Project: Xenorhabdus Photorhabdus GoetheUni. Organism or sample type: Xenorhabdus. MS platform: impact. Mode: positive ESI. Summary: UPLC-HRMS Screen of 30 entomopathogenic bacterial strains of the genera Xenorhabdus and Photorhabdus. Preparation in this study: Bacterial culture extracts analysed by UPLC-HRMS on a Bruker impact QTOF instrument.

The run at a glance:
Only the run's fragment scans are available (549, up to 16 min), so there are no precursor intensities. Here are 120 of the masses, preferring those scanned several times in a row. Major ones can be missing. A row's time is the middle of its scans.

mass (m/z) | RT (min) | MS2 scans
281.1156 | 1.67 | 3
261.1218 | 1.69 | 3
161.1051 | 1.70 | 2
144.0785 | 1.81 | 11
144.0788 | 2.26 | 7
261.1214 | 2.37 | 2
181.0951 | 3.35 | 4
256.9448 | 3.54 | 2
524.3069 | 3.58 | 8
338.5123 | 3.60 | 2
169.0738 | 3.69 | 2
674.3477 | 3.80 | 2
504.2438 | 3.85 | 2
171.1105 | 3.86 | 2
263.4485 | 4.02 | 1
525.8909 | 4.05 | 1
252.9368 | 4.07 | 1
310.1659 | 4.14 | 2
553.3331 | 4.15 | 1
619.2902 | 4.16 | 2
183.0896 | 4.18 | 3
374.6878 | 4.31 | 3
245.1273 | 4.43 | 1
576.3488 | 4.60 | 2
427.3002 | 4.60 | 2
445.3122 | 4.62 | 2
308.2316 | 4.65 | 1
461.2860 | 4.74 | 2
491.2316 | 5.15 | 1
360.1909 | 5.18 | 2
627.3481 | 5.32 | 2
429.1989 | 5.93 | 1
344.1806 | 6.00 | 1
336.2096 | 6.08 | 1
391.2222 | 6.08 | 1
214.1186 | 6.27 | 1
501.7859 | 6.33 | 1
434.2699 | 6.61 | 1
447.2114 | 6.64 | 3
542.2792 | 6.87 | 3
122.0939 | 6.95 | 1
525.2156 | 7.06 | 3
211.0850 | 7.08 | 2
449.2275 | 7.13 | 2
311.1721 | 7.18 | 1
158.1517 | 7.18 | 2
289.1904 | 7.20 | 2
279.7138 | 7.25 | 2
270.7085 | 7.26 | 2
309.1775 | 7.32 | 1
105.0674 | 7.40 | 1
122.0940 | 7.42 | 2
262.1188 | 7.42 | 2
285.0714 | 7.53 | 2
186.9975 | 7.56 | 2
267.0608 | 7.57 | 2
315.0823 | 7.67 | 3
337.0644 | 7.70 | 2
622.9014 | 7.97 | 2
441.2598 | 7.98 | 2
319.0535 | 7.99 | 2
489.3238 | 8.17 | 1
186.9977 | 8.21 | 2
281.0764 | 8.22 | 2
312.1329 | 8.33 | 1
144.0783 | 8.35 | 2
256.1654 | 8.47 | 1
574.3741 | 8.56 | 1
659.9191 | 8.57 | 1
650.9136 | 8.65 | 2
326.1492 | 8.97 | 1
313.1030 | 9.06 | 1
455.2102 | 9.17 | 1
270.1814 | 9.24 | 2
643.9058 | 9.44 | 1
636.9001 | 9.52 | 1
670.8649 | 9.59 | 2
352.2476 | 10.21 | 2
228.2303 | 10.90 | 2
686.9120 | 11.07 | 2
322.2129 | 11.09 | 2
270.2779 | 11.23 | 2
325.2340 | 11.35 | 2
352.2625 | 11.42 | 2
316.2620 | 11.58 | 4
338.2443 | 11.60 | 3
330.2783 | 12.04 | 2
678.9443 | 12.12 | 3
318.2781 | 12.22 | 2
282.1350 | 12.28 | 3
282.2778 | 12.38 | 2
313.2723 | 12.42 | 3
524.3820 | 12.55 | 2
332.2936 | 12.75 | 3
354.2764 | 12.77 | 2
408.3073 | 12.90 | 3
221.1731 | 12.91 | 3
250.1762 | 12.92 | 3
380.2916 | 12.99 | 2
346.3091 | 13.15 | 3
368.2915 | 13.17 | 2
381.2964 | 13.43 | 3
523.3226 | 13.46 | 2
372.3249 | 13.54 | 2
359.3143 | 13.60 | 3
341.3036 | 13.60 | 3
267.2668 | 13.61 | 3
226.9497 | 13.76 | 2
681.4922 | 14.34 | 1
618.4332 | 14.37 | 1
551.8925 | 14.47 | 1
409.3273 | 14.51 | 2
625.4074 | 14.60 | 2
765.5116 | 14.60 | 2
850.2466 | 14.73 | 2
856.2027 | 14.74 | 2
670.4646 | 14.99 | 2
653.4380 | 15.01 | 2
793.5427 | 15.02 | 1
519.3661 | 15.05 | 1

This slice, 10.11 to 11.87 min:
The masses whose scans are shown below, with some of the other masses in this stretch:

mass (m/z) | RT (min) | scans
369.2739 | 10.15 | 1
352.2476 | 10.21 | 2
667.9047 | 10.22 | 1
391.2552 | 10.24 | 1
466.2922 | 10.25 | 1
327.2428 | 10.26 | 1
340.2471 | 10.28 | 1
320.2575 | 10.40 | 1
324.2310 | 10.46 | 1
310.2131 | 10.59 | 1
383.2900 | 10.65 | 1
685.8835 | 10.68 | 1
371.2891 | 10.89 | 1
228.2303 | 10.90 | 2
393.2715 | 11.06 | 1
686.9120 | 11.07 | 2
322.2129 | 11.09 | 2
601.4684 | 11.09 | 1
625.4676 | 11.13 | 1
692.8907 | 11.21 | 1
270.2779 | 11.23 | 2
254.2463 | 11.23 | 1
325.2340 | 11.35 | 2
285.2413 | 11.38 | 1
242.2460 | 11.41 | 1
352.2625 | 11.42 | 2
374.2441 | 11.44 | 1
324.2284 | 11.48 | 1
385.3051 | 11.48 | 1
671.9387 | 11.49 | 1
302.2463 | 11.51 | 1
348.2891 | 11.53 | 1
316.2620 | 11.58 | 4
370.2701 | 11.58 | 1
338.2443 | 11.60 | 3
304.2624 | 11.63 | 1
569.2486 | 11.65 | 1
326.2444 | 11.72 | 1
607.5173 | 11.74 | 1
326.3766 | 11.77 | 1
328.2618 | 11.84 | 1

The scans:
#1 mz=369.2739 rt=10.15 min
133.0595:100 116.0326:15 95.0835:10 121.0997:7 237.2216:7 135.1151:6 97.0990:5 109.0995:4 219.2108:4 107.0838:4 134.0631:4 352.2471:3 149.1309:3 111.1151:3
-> Ion C20H37N2O4+, likely [M+H]+ of C20H36N2O4; structure open. (p = 0.99).
Annotated peaks:
95.0835: C7H11+
97.0990: C7H13+
109.0995: C8H13+
116.0326: C4H6NO3+
121.0997: C9H13+
133.0595: C4H9N2O3+
135.1151: C10H15+
237.2216: C16H29O+

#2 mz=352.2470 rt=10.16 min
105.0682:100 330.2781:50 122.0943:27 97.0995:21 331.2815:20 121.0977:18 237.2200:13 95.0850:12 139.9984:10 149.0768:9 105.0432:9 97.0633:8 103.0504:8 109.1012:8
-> Appears at about the same time as scan 1, and the two masses fit one molecule, C20H36N2O4, as [M+H]+ there and [M+H-NH3]+ here. So this ion is probably C20H34NO4+.
Annotated peaks:
95.0850: C7H11+
97.0633: C6H9O+
97.0995: C7H13+
105.0682: C8H9+
109.1012: C8H13+
122.0943: C8H12N+
237.2200: C16H29O+

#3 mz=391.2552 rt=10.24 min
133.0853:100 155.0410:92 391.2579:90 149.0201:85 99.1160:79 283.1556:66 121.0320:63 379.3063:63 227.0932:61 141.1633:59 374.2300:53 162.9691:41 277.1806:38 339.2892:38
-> Best ion formula, uncertain: C20H36N2NaO4+. This ion alone may not settle the call. (p = 0.64).
Annotated peaks:
99.1160: C7H15+
141.1633: C10H21+
155.0410: C4H8N2NaO3+
374.2300: C20H33NNaO4+ loss of NH3

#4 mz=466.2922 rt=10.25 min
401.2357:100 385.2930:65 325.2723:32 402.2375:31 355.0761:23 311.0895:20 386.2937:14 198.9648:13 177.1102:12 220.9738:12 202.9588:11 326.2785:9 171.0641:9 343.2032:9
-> [M+H]+ of LPE 17:1, C22H44NO7P (rule-based lipid annotation).
Annotated peaks:
171.0641: C8H11O4+
177.1102: C8H17O4+
325.2723: C20H37O3+

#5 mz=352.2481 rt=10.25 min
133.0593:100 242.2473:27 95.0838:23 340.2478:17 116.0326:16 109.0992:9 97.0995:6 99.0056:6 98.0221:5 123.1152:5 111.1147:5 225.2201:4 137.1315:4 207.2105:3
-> Appears at about the same time as scan 1, and the two masses fit one molecule, C20H36N2O4, as [M+H]+ there and [M+H-NH3]+ here. That would make the ion C20H34NO4+.

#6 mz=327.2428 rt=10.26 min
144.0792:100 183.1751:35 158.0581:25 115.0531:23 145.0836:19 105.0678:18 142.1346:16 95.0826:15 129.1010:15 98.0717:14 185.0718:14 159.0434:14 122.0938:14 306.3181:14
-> Ion C21H31N2O+, likely [M+H]+ of C21H30N2O; structure open. A better scan would help confirm this. (p = 0.70).
Annotated peaks:
105.0678: C8H9+
115.0531: C9H7+
122.0938: C8H12N+
129.1010: C6H13N2O+
144.0792: C10H10N+
158.0581: C10H8NO+

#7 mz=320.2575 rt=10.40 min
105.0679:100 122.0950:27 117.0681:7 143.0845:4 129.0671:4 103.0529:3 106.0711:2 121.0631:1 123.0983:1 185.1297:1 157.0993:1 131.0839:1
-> Ion C20H34NO2+, likely [M+H]+ of C20H33NO2; structure open. (p = 0.97).
Annotated peaks:
105.0679: C8H9+
117.0681: C9H9+
122.0950: C8H12N+
143.0845: C11H11+

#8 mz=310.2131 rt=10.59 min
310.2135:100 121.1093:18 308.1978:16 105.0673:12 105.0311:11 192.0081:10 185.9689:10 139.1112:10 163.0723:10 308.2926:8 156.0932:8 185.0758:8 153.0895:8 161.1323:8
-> The ion is C19H29NNaO+. This ion alone may not settle the call.

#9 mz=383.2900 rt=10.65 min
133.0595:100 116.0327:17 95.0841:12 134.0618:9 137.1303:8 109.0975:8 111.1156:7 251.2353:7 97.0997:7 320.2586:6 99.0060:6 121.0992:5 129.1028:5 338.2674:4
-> Ion C21H39N2O4+, likely [M+H]+ of C21H38N2O4; structure open. (p = 0.95). Class: Carboxylic acids and derivatives.
Annotated peaks:
95.0841: C7H11+
97.0997: C7H13+
99.0060: C4H3O3+
111.1156: C8H15+
116.0327: C4H6NO3+
121.0992: C9H13+
129.1028: C6H13N2O+
133.0595: C4H9N2O3+
137.1303: C10H17+
251.2353: C17H31O+
320.2586: C20H34NO2+ loss of CH5NO2
338.2674: C20H36NO3+ loss of CH3NO

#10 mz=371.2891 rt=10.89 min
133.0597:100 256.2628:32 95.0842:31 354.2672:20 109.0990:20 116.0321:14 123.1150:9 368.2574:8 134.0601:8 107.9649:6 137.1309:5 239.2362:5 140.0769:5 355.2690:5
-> [M+H]+ of C20H38N2O4; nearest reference C(CCCCC)CCCCCCCCCC(=O)NC(CC(N)=O)C(=O)O, or a close isomer. The spectrum does not place double bonds or branches.
Annotated peaks:
95.0842: C7H11+
109.0990: C8H13+
116.0321: C4H6NO3+
123.1150: C9H15+
133.0597: C4H9N2O3+
137.1309: C10H17+
239.2362: C16H31O+
256.2628: C16H34NO+

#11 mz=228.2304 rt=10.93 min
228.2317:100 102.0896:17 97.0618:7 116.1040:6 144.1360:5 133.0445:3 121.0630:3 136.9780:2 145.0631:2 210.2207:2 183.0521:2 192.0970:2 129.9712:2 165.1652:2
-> Best ion formula, uncertain: C14H30NO+.

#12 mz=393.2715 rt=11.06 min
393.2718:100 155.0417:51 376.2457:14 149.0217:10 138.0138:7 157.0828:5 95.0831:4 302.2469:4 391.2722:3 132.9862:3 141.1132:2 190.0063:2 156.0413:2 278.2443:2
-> Precursor ion composition C20H38N2NaO4+; no structure assigned.
Annotated peaks:
138.0138: C4H5NNaO3+
149.0217: C8H5O3+
155.0417: C4H8N2NaO3+
302.2469: C20H32NO+
376.2457: C20H35NNaO4+ loss of NH3
393.2718: C20H38N2NaO4+ precursor

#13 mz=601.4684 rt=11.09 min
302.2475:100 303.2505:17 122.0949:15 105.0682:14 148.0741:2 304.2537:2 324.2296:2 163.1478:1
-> Ion C38H62N2NaO2+, likely [2M+Na]+ of C19H31NO; structure open. This ion alone may not settle the call. (p = 0.74).
Annotated peaks:
122.0949: C8H12N+
302.2475: C20H32NO+

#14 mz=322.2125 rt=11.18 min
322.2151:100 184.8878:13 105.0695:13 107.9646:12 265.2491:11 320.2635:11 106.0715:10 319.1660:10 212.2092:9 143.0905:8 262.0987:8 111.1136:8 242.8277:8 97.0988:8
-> Best ion formula, uncertain: C20H29NNaO+. This ion alone may not settle the call.

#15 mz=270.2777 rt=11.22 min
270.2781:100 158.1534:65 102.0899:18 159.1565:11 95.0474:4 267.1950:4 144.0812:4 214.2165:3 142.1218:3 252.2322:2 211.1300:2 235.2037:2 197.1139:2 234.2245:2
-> Ion C17H36NO+, likely [M+H]+ of C17H35NO; structure open. (p = 0.95).
Annotated peaks:
102.0899: C5H12NO+
142.1218: C8H16NO+
158.1534: C9H20NO+
214.2165: C13H28NO+ loss of C4H8
270.2781: C17H36NO+ precursor
Possible structures for C17H35NO [M+H]+ (probability):
N-octylnonanamide, CCCCCCCCNC(=O)CCCCCCCC, p=0.24
N-(2-ethylhexyl)-3,5,5-trimethylhexanamide, CCCCC(CC)CNC(=O)CC(C)CC(C)(C)C, p=0.04
7-methyl-N-octyloctanamide, CCCCCCCCNC(=O)CCCCCC(C)C, p=0.03
not listed, p=0.69

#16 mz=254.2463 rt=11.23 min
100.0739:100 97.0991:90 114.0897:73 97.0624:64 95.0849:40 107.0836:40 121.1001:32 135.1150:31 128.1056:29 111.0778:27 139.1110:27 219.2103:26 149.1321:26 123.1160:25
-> The ion is C16H32NO+. (p = 1.00).
Annotated peaks:
95.0849: C7H11+
97.0624: C6H9O+
97.0991: C7H13+
100.0739: C5H10NO+
107.0836: C8H11+
111.0778: C7H11O+
114.0897: C6H12NO+
121.1001: C9H13+
123.1160: C9H15+
128.1056: C7H14NO+
135.1150: C10H15+
139.1110: C9H15O+
219.2103: C16H27+ loss of H2O + NH3

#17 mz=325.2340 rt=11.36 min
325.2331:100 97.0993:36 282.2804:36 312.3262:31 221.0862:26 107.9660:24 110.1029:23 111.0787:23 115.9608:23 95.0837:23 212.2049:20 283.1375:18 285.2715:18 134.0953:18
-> Best ion formula, uncertain: C17H34NaO4+. This ion alone may not settle the call. Some main peaks are unassigned, so the spectrum may be mixed.

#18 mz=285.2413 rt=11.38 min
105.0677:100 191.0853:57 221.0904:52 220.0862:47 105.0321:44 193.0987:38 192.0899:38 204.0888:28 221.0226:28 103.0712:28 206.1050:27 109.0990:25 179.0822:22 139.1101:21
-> Best ion formula, uncertain: C17H33O3+. A better scan would help confirm this.

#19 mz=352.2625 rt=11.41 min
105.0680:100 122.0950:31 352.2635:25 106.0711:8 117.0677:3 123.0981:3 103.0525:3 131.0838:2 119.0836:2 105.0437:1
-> Ion C24H34NO+, likely [M+H]+ of C24H33NO; structure open. (p = 0.99). Class: Fatty Acyls.
Annotated peaks:
105.0680: C8H9+
122.0950: C8H12N+
352.2635: C24H34NO+ precursor
Possible structures for C24H33NO [M+H]+ (probability):
O=C(CCCCCCCCCc1ccccc1)NCCc1ccccc1 (in silico), p=0.11
not listed, p=0.89

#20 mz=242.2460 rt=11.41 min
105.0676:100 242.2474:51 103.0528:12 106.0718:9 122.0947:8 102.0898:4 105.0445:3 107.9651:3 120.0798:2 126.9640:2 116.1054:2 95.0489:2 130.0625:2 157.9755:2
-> Formula candidates: C15H32NO+, score 0.67. If right, neutral C15H31NO, [M+H]+.

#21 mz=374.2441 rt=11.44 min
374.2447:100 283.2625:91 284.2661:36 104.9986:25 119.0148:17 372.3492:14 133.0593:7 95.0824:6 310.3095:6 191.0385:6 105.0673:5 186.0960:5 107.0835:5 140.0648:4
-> Comes out with scan 19, and together they fit one molecule, C24H33NO, as [M+H]+ there and [M+Na]+ here. So this ion is probably C24H33NNaO+.

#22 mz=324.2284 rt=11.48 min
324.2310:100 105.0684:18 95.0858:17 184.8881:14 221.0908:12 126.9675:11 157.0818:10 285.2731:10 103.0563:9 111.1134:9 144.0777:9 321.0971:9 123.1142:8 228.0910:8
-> Fragments with one fitting formula: 95.0858 C7H11+.

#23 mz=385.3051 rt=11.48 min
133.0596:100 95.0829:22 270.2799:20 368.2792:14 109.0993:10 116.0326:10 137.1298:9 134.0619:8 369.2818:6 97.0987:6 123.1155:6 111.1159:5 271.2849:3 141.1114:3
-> Ion C21H41N2O4+, likely [M+H]+ of C21H40N2O4; structure open. (p = 0.98).
Annotated peaks:
95.0829: C7H11+
97.0987: C7H13+
109.0993: C8H13+
111.1159: C8H15+
116.0326: C4H6NO3+
123.1155: C9H15+
133.0596: C4H9N2O3+
137.1298: C10H17+
368.2792: C21H38NO4+ loss of NH3

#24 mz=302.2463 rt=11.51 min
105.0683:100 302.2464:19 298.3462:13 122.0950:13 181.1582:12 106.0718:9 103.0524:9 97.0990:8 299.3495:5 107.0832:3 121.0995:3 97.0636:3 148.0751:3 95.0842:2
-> The ion is C20H32NO+. (p = 1.00). Class: Fatty Acyls.
Annotated peaks:
97.0990: C7H13+
103.0524: C8H7+
105.0683: C8H9+
122.0950: C8H12N+
181.1582: C12H21O+
302.2464: C20H32NO+ precursor

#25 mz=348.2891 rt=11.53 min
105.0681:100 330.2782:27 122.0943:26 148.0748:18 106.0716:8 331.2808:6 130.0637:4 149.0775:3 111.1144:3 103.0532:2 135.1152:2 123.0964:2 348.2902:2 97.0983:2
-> Formula C22H37NO2, ion [M+H]+. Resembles 3-hydroxytetradecanoyl phenethylamine (CCCCCCCCCCCC(O)CC(=O)NCCc1ccccc1) but not peak for peak; possibly an isomer. Branching and double-bond position are not determined by this spectrum.
Annotated peaks:
105.0681: C8H9+
111.1144: C8H15+
122.0943: C8H12N+
130.0637: C9H8N+
135.1152: C10H15+
148.0748: C9H10NO+
330.2782: C22H36NO+ loss of H2O
348.2902: C22H38NO2+ precursor

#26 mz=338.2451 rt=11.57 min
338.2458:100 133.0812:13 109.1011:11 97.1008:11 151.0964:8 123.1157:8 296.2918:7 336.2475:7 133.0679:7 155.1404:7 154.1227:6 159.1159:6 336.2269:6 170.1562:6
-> The ion is C21H33NNaO+. This ion alone may not settle the call.

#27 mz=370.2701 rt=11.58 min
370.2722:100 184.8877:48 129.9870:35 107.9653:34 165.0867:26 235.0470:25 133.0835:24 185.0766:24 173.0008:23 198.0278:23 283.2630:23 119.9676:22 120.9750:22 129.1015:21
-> Elutes with scan 25, and together they fit one molecule, C22H37NO2, as [M+H]+ there and [M+Na]+ here. So this ion is probably C22H37NNaO2+.

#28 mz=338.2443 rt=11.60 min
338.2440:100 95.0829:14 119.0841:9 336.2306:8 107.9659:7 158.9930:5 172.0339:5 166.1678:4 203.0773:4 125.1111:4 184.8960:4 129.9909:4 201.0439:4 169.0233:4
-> The ion is C21H33NNaO+. This ion alone may not settle the call.

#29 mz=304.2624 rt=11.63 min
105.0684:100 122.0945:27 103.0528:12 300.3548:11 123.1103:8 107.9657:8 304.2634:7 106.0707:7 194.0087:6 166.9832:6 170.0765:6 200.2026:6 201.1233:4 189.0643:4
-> Ion C20H34NO+, likely [M+H]+ of C20H33NO; structure open. (p = 0.93).
Annotated peaks:
103.0528: C8H7+
105.0684: C8H9+
122.0945: C8H12N+
304.2634: C20H34NO+ precursor
Possible structures for C20H33NO [M+H]+ (probability):
Phenylethylamide 303.3, CCCCCCCCCCCC(=O)NCCc1ccccc1, p=0.22
not listed, p=0.78

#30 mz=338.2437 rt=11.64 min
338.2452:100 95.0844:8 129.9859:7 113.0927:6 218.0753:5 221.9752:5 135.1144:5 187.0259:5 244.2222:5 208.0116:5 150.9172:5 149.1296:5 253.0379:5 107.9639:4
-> The ion is C21H33NNaO+. This ion alone may not settle the call.

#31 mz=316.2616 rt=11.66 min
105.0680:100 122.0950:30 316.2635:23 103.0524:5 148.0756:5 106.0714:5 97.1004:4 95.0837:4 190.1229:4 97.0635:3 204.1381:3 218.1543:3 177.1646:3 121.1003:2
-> The ion is C21H34NO+. (p = 1.00).
Annotated peaks:
95.0837: C7H11+
97.1004: C7H13+
103.0524: C8H7+
105.0680: C8H9+
122.0950: C8H12N+
148.0756: C9H10NO+
316.2635: C21H34NO+ precursor

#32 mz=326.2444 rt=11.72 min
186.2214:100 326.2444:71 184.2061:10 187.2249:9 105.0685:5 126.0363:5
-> Tentatively Phenylethylamide 303.3, CCCCCCCCCCCC(=O)NCCc1ccccc1 or a related isomer (C20H33NO, [M+Na]+). (p = 0.68). Class: Fatty Acyls. This ion alone may not settle the call.
Annotated peaks:
105.0685: C8H9+
184.2061: C12H26N+
186.2214: C12H28N+
326.2444: C20H33NNaO+ precursor

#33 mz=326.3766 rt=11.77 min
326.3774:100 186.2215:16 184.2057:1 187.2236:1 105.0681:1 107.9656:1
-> [M]+ of C22H48N: Didecyl-dimethylammonium, CCCCCCCCCC[N+](C)(C)CCCCCCCCCC, or an isomer much like it. (p = 0.96). Class: Organonitrogen compounds.
Annotated peaks:
184.2057: C12H26N+
186.2215: C12H28N+
326.3774: C22H48N+ precursor

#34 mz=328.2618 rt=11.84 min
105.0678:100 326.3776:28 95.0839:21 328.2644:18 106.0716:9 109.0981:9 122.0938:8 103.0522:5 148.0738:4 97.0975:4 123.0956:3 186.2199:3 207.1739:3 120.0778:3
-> The ion is C22H34NO+. (p = 0.99). Class: Fatty Acyls.
Annotated peaks:
95.0839: C7H11+
103.0522: C8H7+
105.0678: C8H9+
122.0938: C8H12N+
148.0738: C9H10NO+

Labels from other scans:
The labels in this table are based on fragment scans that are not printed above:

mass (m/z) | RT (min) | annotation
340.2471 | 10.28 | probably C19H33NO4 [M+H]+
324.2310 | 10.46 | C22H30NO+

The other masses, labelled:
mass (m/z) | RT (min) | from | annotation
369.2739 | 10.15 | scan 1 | probably C20H36N2O4 [M+H]+
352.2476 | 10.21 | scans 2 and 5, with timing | probably [M+H-NH3]+ of the molecule that gives 369.2739 (C20H36N2O4)
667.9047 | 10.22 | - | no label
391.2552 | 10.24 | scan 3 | tentatively C20H36N2NaO4+
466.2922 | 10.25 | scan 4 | LPE 17:1, C22H44NO7P [M+H]+
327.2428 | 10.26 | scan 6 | probably C21H30N2O [M+H]+
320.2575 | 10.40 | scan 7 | probably C20H33NO2 [M+H]+
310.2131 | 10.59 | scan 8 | probably C19H29NNaO+
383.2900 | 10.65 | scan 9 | probably C21H38N2O4 [M+H]+
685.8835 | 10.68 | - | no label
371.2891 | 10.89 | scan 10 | tentatively CCCCCCCCCCCCCCCC(=O)NC(CC(N)=O)C(=O)O or an isomer, C20H38N2O4 [M+H]+
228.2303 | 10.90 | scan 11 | tentatively C14H30NO+
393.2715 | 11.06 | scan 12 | C20H38N2NaO4+
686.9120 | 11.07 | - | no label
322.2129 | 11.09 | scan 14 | tentatively C20H29NNaO+
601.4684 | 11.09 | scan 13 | probably C19H31NO [2M+Na]+
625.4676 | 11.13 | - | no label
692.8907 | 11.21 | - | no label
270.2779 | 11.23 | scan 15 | probably C17H35NO [M+H]+
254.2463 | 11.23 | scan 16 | C16H32NO+
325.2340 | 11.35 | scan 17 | tentatively C17H34NaO4+ (the spectrum may be mixed)
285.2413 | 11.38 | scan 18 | tentatively C17H33O3+
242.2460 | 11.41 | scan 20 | no label
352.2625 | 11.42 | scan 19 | probably C24H33NO [M+H]+
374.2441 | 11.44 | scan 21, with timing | probably [M+Na]+ of the molecule that gives 352.2625 (C24H33NO)
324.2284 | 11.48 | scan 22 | no label
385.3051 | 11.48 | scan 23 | probably C21H40N2O4 [M+H]+
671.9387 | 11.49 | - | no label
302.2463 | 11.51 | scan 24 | C20H32NO+
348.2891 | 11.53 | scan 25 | tentatively 3-hydroxytetradecanoyl phenethylamine or an isomer, C22H37NO2 [M+H]+
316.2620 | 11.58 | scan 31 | C21H34NO+
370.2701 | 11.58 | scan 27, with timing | probably [M+Na]+ of the molecule that gives 348.2891 (tentatively 3-hydroxytetradecanoyl phenethylamine or an isomer)
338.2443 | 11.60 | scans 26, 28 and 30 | probably C21H33NNaO+
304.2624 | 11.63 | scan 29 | probably C20H33NO [M+H]+
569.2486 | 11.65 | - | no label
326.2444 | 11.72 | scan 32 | tentatively Phenylethylamide 303.3 or an isomer, C20H33NO [M+Na]+
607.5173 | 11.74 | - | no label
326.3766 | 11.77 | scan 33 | Didecyl-dimethylammonium or an isomer, C22H48N [M]+, usually a lab contaminant
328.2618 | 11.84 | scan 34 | C22H34NO+

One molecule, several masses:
- At 10.15 min, 2 masses probably come from one molecule, C20H36N2O4: 369.2739 [M+H]+ and 352.2476 [M+H-NH3]+.
- At 11.42 min, 2 masses probably come from one molecule, C24H33NO: 352.2625 [M+H]+ and 374.2441 [M+Na]+.
- At 11.53 min, 2 masses probably come from one molecule, tentatively 3-hydroxytetradecanoyl phenethylamine or an isomer (C22H37NO2): 348.2891 [M+H]+ and 370.2701 [M+Na]+.